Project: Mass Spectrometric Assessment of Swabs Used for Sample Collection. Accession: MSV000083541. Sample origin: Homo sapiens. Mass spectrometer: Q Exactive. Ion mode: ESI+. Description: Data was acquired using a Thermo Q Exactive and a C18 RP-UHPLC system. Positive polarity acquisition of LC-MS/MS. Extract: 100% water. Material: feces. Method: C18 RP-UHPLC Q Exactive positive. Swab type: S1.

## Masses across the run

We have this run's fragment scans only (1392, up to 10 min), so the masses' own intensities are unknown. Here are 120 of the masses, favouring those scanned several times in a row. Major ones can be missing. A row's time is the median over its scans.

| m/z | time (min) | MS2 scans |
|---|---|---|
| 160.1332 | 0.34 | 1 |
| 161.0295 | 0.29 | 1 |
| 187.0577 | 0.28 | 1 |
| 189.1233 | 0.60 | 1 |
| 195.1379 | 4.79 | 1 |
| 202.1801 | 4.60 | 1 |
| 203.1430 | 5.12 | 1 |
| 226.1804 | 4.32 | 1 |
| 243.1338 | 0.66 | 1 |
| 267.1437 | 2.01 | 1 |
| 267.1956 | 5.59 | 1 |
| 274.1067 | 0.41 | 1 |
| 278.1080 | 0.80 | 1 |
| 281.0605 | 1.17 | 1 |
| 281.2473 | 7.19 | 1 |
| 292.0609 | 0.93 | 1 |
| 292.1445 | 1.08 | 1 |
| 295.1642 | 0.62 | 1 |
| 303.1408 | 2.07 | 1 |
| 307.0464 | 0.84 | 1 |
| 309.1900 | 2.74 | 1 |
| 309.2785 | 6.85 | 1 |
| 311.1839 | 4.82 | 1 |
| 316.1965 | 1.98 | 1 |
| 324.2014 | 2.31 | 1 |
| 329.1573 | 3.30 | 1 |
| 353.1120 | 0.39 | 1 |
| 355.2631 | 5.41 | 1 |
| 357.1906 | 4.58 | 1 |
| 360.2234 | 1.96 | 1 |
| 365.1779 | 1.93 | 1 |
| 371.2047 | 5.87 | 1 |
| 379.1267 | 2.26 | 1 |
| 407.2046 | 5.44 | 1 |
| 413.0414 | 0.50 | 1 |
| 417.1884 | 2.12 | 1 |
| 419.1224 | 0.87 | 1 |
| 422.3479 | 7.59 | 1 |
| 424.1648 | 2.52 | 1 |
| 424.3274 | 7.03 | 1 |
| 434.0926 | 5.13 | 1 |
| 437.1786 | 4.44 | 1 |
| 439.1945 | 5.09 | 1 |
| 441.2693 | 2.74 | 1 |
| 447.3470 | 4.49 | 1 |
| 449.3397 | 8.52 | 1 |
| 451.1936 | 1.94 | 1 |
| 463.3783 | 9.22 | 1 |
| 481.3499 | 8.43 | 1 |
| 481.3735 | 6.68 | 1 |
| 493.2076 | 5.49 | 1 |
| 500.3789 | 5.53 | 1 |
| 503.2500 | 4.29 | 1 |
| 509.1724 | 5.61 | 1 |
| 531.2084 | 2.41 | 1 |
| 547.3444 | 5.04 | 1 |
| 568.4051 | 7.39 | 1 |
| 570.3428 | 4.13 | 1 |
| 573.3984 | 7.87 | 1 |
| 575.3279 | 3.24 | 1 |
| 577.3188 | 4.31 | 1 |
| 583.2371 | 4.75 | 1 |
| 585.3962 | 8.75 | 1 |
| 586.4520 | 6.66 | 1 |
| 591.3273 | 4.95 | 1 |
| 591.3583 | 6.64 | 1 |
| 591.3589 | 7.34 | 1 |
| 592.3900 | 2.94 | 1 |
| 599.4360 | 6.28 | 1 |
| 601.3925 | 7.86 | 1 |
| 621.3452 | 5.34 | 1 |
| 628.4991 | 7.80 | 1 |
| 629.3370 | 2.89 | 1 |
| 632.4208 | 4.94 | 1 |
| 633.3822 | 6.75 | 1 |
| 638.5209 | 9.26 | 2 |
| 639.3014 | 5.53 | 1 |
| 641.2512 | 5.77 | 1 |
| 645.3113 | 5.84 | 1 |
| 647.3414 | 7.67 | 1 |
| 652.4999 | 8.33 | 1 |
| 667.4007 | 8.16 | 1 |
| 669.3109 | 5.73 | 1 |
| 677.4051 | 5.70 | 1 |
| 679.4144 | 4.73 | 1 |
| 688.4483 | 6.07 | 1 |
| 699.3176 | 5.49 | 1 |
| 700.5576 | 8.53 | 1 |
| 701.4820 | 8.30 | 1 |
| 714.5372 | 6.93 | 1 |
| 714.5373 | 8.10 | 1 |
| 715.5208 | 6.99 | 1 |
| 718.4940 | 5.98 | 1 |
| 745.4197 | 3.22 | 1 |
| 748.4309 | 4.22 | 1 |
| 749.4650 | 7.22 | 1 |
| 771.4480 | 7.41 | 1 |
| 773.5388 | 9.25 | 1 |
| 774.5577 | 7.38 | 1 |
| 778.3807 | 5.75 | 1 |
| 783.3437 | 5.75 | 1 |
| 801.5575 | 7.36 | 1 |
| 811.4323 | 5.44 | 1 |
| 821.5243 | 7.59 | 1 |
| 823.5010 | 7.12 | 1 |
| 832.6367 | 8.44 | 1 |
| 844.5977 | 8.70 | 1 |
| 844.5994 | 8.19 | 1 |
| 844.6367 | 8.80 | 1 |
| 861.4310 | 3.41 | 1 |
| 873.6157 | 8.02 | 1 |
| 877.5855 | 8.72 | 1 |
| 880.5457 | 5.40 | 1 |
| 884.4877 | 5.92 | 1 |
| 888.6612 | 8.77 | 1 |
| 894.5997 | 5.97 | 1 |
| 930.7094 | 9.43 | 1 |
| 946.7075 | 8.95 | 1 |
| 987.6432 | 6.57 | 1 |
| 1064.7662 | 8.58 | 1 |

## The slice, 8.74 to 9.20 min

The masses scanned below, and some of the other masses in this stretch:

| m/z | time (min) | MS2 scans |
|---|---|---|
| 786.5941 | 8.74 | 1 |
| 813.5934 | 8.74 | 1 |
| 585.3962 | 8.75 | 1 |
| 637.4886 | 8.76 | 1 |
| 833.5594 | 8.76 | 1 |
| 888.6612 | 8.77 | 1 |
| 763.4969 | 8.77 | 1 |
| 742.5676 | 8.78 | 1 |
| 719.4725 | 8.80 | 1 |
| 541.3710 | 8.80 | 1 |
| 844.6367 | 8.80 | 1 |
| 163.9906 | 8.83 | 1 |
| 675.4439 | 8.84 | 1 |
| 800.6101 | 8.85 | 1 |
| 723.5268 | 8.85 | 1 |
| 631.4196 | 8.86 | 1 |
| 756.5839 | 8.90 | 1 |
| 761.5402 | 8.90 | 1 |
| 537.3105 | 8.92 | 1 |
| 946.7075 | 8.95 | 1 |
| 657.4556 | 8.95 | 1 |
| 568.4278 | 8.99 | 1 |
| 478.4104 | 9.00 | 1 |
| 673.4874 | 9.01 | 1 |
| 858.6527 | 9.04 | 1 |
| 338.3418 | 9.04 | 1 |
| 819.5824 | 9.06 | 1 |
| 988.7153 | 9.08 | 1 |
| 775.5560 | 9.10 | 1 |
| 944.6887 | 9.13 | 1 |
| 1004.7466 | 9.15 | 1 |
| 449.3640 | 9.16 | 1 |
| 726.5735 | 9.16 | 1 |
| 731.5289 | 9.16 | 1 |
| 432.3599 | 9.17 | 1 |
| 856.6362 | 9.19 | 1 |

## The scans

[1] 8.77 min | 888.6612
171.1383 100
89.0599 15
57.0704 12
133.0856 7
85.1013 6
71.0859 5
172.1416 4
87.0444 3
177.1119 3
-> Small ions: 171.1383 C10H19O2+, 89.0599 C4H9O2+, 85.1013 C6H13+, 71.0859 C5H11+, 57.0704 C4H9+. Commonly read as 89.0599 (polyethylene glycol unit), though other structures fit.

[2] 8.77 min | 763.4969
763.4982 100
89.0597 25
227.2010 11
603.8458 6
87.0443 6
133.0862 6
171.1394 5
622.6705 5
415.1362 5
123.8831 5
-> Small ions: 89.0597 C4H9O2+, 87.0443 C4H7O2+. Commonly read as 89.0597 (polyethylene glycol unit), though other structures fit.

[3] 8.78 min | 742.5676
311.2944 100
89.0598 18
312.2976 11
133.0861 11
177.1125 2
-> Tentatively CCCCCCCCCCCCCCCCCC(=O)OCCOCCOCCOCCOCCOCCOCCOCCOCCOCCO or a related isomer (C38H76O12, [M+NH4]+). (p = 0.69).
Fragment ions:
  89.0598: C4H9O2+
  311.2944: C20H39O2+

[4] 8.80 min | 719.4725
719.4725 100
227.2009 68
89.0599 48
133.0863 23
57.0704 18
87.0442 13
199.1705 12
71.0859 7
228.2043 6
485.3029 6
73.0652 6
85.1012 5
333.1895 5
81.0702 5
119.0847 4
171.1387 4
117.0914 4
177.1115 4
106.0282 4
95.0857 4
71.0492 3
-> Small ions: 171.1387 C10H19O2+, 117.0914 C6H13O2+, 95.0857 C7H11+, 89.0599 C4H9O2+, 87.0442 C4H7O2+, 85.1012 C6H13+, 81.0702 C6H9+, 73.0652 C4H9O+, 71.0859 C5H11+, 57.0704 C4H9+. Commonly read as 89.0599 (polyethylene glycol unit), though other structures fit.

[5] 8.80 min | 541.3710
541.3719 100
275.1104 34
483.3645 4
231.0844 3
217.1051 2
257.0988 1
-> Likely CCCCCCCCCCCCCCCCCC(=O)OCCOCCOCCOCCOCC(=O)O or a close isomer (C28H54O8, [M+Na]+). (p = 0.79).
Fragment ions:
  217.1051: C8H18NaO5+
  231.0844: C8H16NaO6+
  275.1104: C10H20NaO7+
  483.3645: C26H52NaO6+ loss of C2H2O2
  541.3719: precursor

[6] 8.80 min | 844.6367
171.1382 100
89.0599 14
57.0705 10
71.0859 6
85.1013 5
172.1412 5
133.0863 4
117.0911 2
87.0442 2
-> Small ions: 171.1382 C10H19O2+, 89.0599 C4H9O2+, 85.1013 C6H13+, 71.0859 C5H11+, 57.0705 C4H9+.

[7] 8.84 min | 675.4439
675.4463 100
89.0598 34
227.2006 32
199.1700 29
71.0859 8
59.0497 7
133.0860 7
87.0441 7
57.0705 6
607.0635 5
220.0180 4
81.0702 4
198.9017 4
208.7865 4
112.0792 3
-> Ion C34H68KO10+, likely [M+K]+ of C34H68O10; structure open. Another ion of the same compound would help confirm this. (p = 0.84).
Fragment ions:
  57.0705: C4H9+
  59.0497: C3H7O+
  71.0859: C5H11+
  81.0702: C6H9+
  87.0441: C4H7O2+
  199.1700: C12H23O2+
  227.2006: C14H27O2+
  675.4463: precursor

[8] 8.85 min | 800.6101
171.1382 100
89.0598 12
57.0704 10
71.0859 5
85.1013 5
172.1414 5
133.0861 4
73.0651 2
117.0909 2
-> Small ions: 171.1382 C10H19O2+, 89.0598 C4H9O2+, 57.0704 C4H9+.

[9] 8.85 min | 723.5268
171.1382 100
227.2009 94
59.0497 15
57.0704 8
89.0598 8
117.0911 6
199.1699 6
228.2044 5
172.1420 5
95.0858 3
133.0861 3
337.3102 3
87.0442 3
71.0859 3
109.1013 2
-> Small ions: 171.1382 C10H19O2+, 117.0911 C6H13O2+, 89.0598 C4H9O2+, 59.0497 C3H7O+, 57.0704 C4H9+. Formula candidates: C38H75O12+, score 0.26; C39H71N4O8+, score 0.08.

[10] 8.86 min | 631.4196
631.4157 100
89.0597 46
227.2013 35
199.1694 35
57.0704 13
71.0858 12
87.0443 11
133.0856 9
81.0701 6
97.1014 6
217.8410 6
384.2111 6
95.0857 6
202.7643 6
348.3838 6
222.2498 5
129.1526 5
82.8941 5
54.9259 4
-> Formula candidates: C37H59O8+, score 0.72. The first would be C37H58O8 as [M+H]+. Assuming C37H59O8+: fragment formulas: 227.2013 C14H27O2+, 199.1694 C12H23O2+, 97.1014 C7H13+, 95.0857 C7H11+, 87.0443 C4H7O2+, 81.0701 C6H9+, 71.0858 C5H11+, 57.0704 C4H9+.

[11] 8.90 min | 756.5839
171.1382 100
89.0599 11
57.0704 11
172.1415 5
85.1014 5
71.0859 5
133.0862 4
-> Small ions: 171.1382 C10H19O2+, 89.0599 C4H9O2+, 85.1014 C6H13+, 57.0704 C4H9+.

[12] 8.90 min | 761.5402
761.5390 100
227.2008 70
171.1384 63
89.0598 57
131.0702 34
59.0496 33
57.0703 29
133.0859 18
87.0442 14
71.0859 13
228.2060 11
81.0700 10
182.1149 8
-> Small ions: 171.1384 C10H19O2+, 131.0702 C6H11O3+, 89.0598 C4H9O2+, 87.0442 C4H7O2+, 81.0700 C6H9+, 71.0859 C5H11+, 59.0496 C3H7O+, 57.0703 C4H9+. Commonly read as 89.0598 (polyethylene glycol unit), though other structures fit.

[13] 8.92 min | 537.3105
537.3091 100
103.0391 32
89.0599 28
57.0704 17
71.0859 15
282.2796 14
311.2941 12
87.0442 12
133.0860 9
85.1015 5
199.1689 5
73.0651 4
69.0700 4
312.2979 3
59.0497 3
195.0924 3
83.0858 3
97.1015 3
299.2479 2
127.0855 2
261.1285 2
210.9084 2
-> Tentative composition C31H47NaO4P+. Another ion of the same compound would help confirm this.

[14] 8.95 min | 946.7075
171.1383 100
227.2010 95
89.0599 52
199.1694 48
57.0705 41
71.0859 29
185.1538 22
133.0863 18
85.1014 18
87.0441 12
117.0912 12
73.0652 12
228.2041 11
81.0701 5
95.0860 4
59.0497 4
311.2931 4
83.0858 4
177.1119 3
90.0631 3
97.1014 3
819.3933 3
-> Small ions: 171.1383 C10H19O2+, 117.0912 C6H13O2+, 89.0599 C4H9O2+, 87.0441 C4H7O2+, 85.1014 C6H13+, 73.0652 C4H9O+, 71.0859 C5H11+, 57.0705 C4H9+. Commonly read as 89.0599 (polyethylene glycol unit), though other structures fit.

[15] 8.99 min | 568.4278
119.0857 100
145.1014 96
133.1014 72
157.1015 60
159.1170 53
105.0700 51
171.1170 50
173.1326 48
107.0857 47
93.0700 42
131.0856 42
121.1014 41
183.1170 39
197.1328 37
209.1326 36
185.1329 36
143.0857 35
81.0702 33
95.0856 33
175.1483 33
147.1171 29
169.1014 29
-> Small ions: 173.1326 C13H17+, 171.1170 C13H15+, 169.1014 C13H13+, 159.1170 C12H15+, 157.1015 C12H13+, 147.1171 C11H15+, 145.1014 C11H13+, 143.0857 C11H11+, 131.0856 C10H11+, 121.1014 C9H13+, 119.0857 C9H11+, 107.0857 C8H11+, 105.0700 C8H9+, 95.0856 C7H11+, 93.0700 C7H9+, 81.0702 C6H9+. Formula candidates: C36H59NO2P+, score 0.19.

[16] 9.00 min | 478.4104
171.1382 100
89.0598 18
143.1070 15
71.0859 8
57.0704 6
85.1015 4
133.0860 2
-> Ion formula C26H56NO6+; adduct and structure open. (p = 1.00). Likely class: Fatty Acyls.
Fragment ions:
  57.0704: C4H9+
  71.0859: C5H11+
  85.1015: C6H13+
  143.1070: C8H15O2+
  171.1382: C10H19O2+

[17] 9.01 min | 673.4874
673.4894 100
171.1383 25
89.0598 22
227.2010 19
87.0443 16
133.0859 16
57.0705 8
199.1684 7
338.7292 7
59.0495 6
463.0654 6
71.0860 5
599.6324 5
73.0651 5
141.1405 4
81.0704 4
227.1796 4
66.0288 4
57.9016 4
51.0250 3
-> Formula candidates: C37H69O10+, score 0.74. The first would be C37H68O10 as [M+H]+. Assuming C37H69O10+: assigned ions: 227.2010 C14H27O2+, 227.1796 C17H23+, 171.1383 C10H19O2+, 87.0443 C4H7O2+, 81.0704 C6H9+, 73.0651 C4H9O+, 71.0860 C5H11+, 59.0495 C3H7O+, 57.0705 C4H9+.

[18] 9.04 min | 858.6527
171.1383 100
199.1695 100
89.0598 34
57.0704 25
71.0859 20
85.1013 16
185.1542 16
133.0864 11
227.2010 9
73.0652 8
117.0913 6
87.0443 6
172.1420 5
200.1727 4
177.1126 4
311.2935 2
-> Small ions: 171.1383 C10H19O2+, 117.0913 C6H13O2+, 89.0598 C4H9O2+, 87.0443 C4H7O2+, 85.1013 C6H13+, 73.0652 C4H9O+, 71.0859 C5H11+, 57.0704 C4H9+. Commonly read as 89.0598 (polyethylene glycol unit), though other structures fit.

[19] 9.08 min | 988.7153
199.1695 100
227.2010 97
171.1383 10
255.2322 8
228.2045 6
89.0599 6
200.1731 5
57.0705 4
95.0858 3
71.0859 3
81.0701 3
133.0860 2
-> Ion C50H102NO17+, likely [M+NH4]+ of C50H98O17; structure open. (p = 0.75).
Candidates for C50H98O17 [M+NH4]+, with the chance of each:
  CCCCCCCCCCCC(=O)OCCOCCOCCOCCOCCOCCOCCOCCOCCOCCOCCOCCOCCOCCOC(=O)CCCCCCCCC (in silico): 0.16
  not listed: 0.84
Fragment ions:
  89.0599: C4H9O2+
  171.1383: C10H19O2+
  199.1695: C12H23O2+
  227.2010: C14H27O2+
  255.2322: C16H31O2+

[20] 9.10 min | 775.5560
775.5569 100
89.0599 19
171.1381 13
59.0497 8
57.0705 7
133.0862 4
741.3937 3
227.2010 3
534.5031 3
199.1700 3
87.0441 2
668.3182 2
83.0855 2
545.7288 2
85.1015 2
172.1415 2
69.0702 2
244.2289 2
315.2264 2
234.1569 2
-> Small ions: 171.1381 C10H19O2+, 89.0599 C4H9O2+, 87.0441 C4H7O2+, 85.1015 C6H13+, 83.0855 C6H11+, 69.0702 C5H9+, 59.0497 C3H7O+, 57.0705 C4H9+. Commonly read as 89.0599 (polyethylene glycol unit), though other structures fit.

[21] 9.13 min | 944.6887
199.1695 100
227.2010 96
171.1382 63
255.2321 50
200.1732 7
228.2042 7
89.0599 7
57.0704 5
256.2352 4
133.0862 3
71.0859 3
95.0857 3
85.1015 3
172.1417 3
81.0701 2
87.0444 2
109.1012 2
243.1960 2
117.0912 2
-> Ion C48H98NO16+, likely [M+NH4]+ of C48H94O16; structure open. (p = 0.88).
Candidates for C48H94O16 [M+NH4]+, with the chance of each:
  CCCCCCCCCCCCCC(=O)OCCOCCOCCOCCOCCOCCOCCOCCOCCOCCOCCOCCOCCOC(=O)CCCCCCC (in silico): 0.11
  CCCCCCCCCCCC(=O)OCCOCCOCCOCCOCCOCCOCCOCCOCCOCCOCCOCCOCCOC(=O)CCCCCCCCC (in silico): 0.10
  not listed: 0.79
Fragment ions:
  57.0704: C4H9+
  89.0599: C4H9O2+
  171.1382: C10H19O2+
  199.1695: C12H23O2+
  227.2010: C14H27O2+
  255.2321: C16H31O2+

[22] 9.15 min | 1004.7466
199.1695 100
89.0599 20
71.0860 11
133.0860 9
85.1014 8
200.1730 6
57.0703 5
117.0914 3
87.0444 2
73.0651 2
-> Small ions: 89.0599 C4H9O2+, 85.1014 C6H13+, 71.0860 C5H11+. Commonly read as 89.0599 (polyethylene glycol unit), though other structures fit.

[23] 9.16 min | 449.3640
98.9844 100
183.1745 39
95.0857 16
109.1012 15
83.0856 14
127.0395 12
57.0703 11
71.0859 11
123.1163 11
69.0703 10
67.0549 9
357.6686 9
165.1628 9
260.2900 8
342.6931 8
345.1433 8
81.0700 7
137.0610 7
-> Tentative composition C28H49O4+. A better scan would help confirm this. (p = 0.69).
Candidates for C28H48O4 [M+H]+, with the chance of each:
  4-hydroxy-6-(2-oxotricosyl)pyran-2-one, CCCCCCCCCCCCCCCCCCCCCC(=O)Cc1cc(O)cc(=O)o1: 0.31
  CC(=O)C1(O)C(C)=C(C)C(=O)C12CCC(CCCC(C)CCCC(C)CCCC(C)C)O2: 0.06
  not listed: 0.63
Fragment ions:
  57.0703: C4H9+
  67.0549: C5H7+
  69.0703: C5H9+
  71.0859: C5H11+
  81.0700: C6H9+
  83.0856: C6H11+
  95.0857: C7H11+
  109.1012: C8H13+
  123.1163: C9H15+
  127.0395: C6H7O3+
  183.1745: C12H23O+

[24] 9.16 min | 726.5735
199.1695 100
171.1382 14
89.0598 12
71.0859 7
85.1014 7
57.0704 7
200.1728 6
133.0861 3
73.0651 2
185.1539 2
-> Tentatively CCCCCCCCCCOCCOCCOCCOCCOCCOCCOCCOCCOCCOC(=O)CCCCCCCCC or a related isomer (C38H76O11, [M+NH4]+). (p = 0.64).
Fragment ions:
  57.0704: C4H9+
  71.0859: C5H11+
  85.1014: C6H13+
  171.1382: C10H19O2+
  199.1695: C12H23O2+

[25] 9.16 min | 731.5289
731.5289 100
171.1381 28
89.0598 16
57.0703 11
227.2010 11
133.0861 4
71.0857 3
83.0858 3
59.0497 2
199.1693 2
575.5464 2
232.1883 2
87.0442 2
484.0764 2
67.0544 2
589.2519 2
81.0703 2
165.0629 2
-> Appears at about the same time as scan 24, and together they fit one molecule, C38H76O11, as [M+NH4]+ there and [M+Na]+ here. So this ion is probably C38H76NaO11+.
Fragment ions:
  57.0703: C4H9+
  59.0497: C3H7O+
  67.0544: C5H7+
  71.0857: C5H11+
  81.0703: C6H9+
  83.0858: C6H11+
  87.0442: C4H7O2+
  171.1381: C10H19O2+
  199.1693: C12H23O2+
  227.2010: C14H27O2+
  731.5289: precursor

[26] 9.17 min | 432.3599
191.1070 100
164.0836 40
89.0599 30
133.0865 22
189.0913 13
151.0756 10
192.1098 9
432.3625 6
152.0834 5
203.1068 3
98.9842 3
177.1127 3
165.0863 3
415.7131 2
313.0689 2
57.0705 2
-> Small ions: 151.0756 C9H11O2+, 89.0599 C4H9O2+. Commonly read as 89.0599 (polyethylene glycol unit), though other structures fit.

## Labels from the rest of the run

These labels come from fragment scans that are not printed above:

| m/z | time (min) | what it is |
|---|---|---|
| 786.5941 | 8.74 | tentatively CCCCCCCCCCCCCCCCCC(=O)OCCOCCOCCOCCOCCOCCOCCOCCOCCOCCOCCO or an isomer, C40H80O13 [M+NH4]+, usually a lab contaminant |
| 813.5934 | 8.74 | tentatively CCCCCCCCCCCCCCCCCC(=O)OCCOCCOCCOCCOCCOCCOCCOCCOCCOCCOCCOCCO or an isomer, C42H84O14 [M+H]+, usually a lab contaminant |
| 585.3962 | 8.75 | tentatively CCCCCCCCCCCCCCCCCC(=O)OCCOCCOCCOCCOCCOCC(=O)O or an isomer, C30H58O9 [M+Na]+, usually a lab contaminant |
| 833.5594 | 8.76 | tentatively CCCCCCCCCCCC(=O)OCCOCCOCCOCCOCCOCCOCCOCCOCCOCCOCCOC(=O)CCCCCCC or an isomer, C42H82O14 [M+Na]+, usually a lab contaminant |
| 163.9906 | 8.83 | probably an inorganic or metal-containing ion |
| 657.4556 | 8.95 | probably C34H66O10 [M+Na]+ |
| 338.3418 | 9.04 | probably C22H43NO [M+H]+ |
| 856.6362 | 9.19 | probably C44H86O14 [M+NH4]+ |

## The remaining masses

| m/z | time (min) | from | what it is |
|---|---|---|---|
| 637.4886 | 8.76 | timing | probably [M+H]+ of the molecule that gives 675.4439 (C34H68O10) |
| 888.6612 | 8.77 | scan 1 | unassigned |
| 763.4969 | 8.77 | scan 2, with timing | probably [M+K]+ of the molecule that gives 742.5676 (C38H76O12), usually a lab contaminant |
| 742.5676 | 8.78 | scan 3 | tentatively CCCCCCCCCCCCCCCCCC(=O)OCCOCCOCCOCCOCCOCCOCCOCCOCCOCCO or an isomer, C38H76O12 [M+NH4]+, usually a lab contaminant |
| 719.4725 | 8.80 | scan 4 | unassigned |
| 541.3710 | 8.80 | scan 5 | likely CCCCCCCCCCCCCCCCCC(=O)OCCOCCOCCOCCOCC(=O)O or an isomer, C28H54O8 [M+Na]+, usually a lab contaminant |
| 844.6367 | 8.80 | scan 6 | unassigned |
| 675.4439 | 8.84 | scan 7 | probably C34H68O10 [M+K]+ |
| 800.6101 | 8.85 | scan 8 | unassigned |
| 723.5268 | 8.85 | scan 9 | unassigned |
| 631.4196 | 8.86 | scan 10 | unassigned |
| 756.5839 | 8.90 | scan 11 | unassigned |
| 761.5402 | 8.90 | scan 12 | unassigned |
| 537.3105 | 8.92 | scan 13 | tentatively C31H47NaO4P+ |
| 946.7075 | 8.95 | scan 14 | unassigned |
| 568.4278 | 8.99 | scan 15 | unassigned |
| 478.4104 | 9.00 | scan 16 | C26H56NO6+ |
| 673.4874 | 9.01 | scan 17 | unassigned |
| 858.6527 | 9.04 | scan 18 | unassigned |
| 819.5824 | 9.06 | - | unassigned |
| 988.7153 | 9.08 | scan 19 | probably C50H98O17 [M+NH4]+ |
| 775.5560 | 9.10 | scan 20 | unassigned |
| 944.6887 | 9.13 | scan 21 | probably C48H94O16 [M+NH4]+ |
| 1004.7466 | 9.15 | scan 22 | unassigned |
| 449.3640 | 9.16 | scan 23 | tentatively C28H49O4+ |
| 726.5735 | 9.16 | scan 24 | tentatively CCCCCCCCCCOCCOCCOCCOCCOCCOCCOCCOCCOCCOC(=O)CCCCCCCCC or an isomer, C38H76O11 [M+NH4]+, usually a lab contaminant |
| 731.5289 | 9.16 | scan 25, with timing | probably [M+Na]+ of the molecule that gives 726.5735 (C38H76O11), usually a lab contaminant |
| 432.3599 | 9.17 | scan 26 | unassigned |

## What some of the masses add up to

- At 8.78 min, 2 masses probably come from one molecule, tentatively CCCCCCCCCCCCCCCCCC(=O)OCCOCCOCCOCCOCCOCCOCCOCCOCCOCCO or an isomer (C38H76O12), usually a lab contaminant: 742.5676 [M+NH4]+ and 763.4969 [M+K]+.
- At 8.84 min, 2 masses probably come from one molecule, C34H68O10: 675.4439 [M+K]+ and 637.4886 [M+H]+.
- At 9.16 min, 2 masses probably come from one molecule, tentatively CCCCCCCCCCOCCOCCOCCOCCOCCOCCOCCOCCOCCOC(=O)CCCCCCCCC or an isomer (C38H76O11), usually a lab contaminant: 726.5735 [M+NH4]+ and 731.5289 [M+Na]+.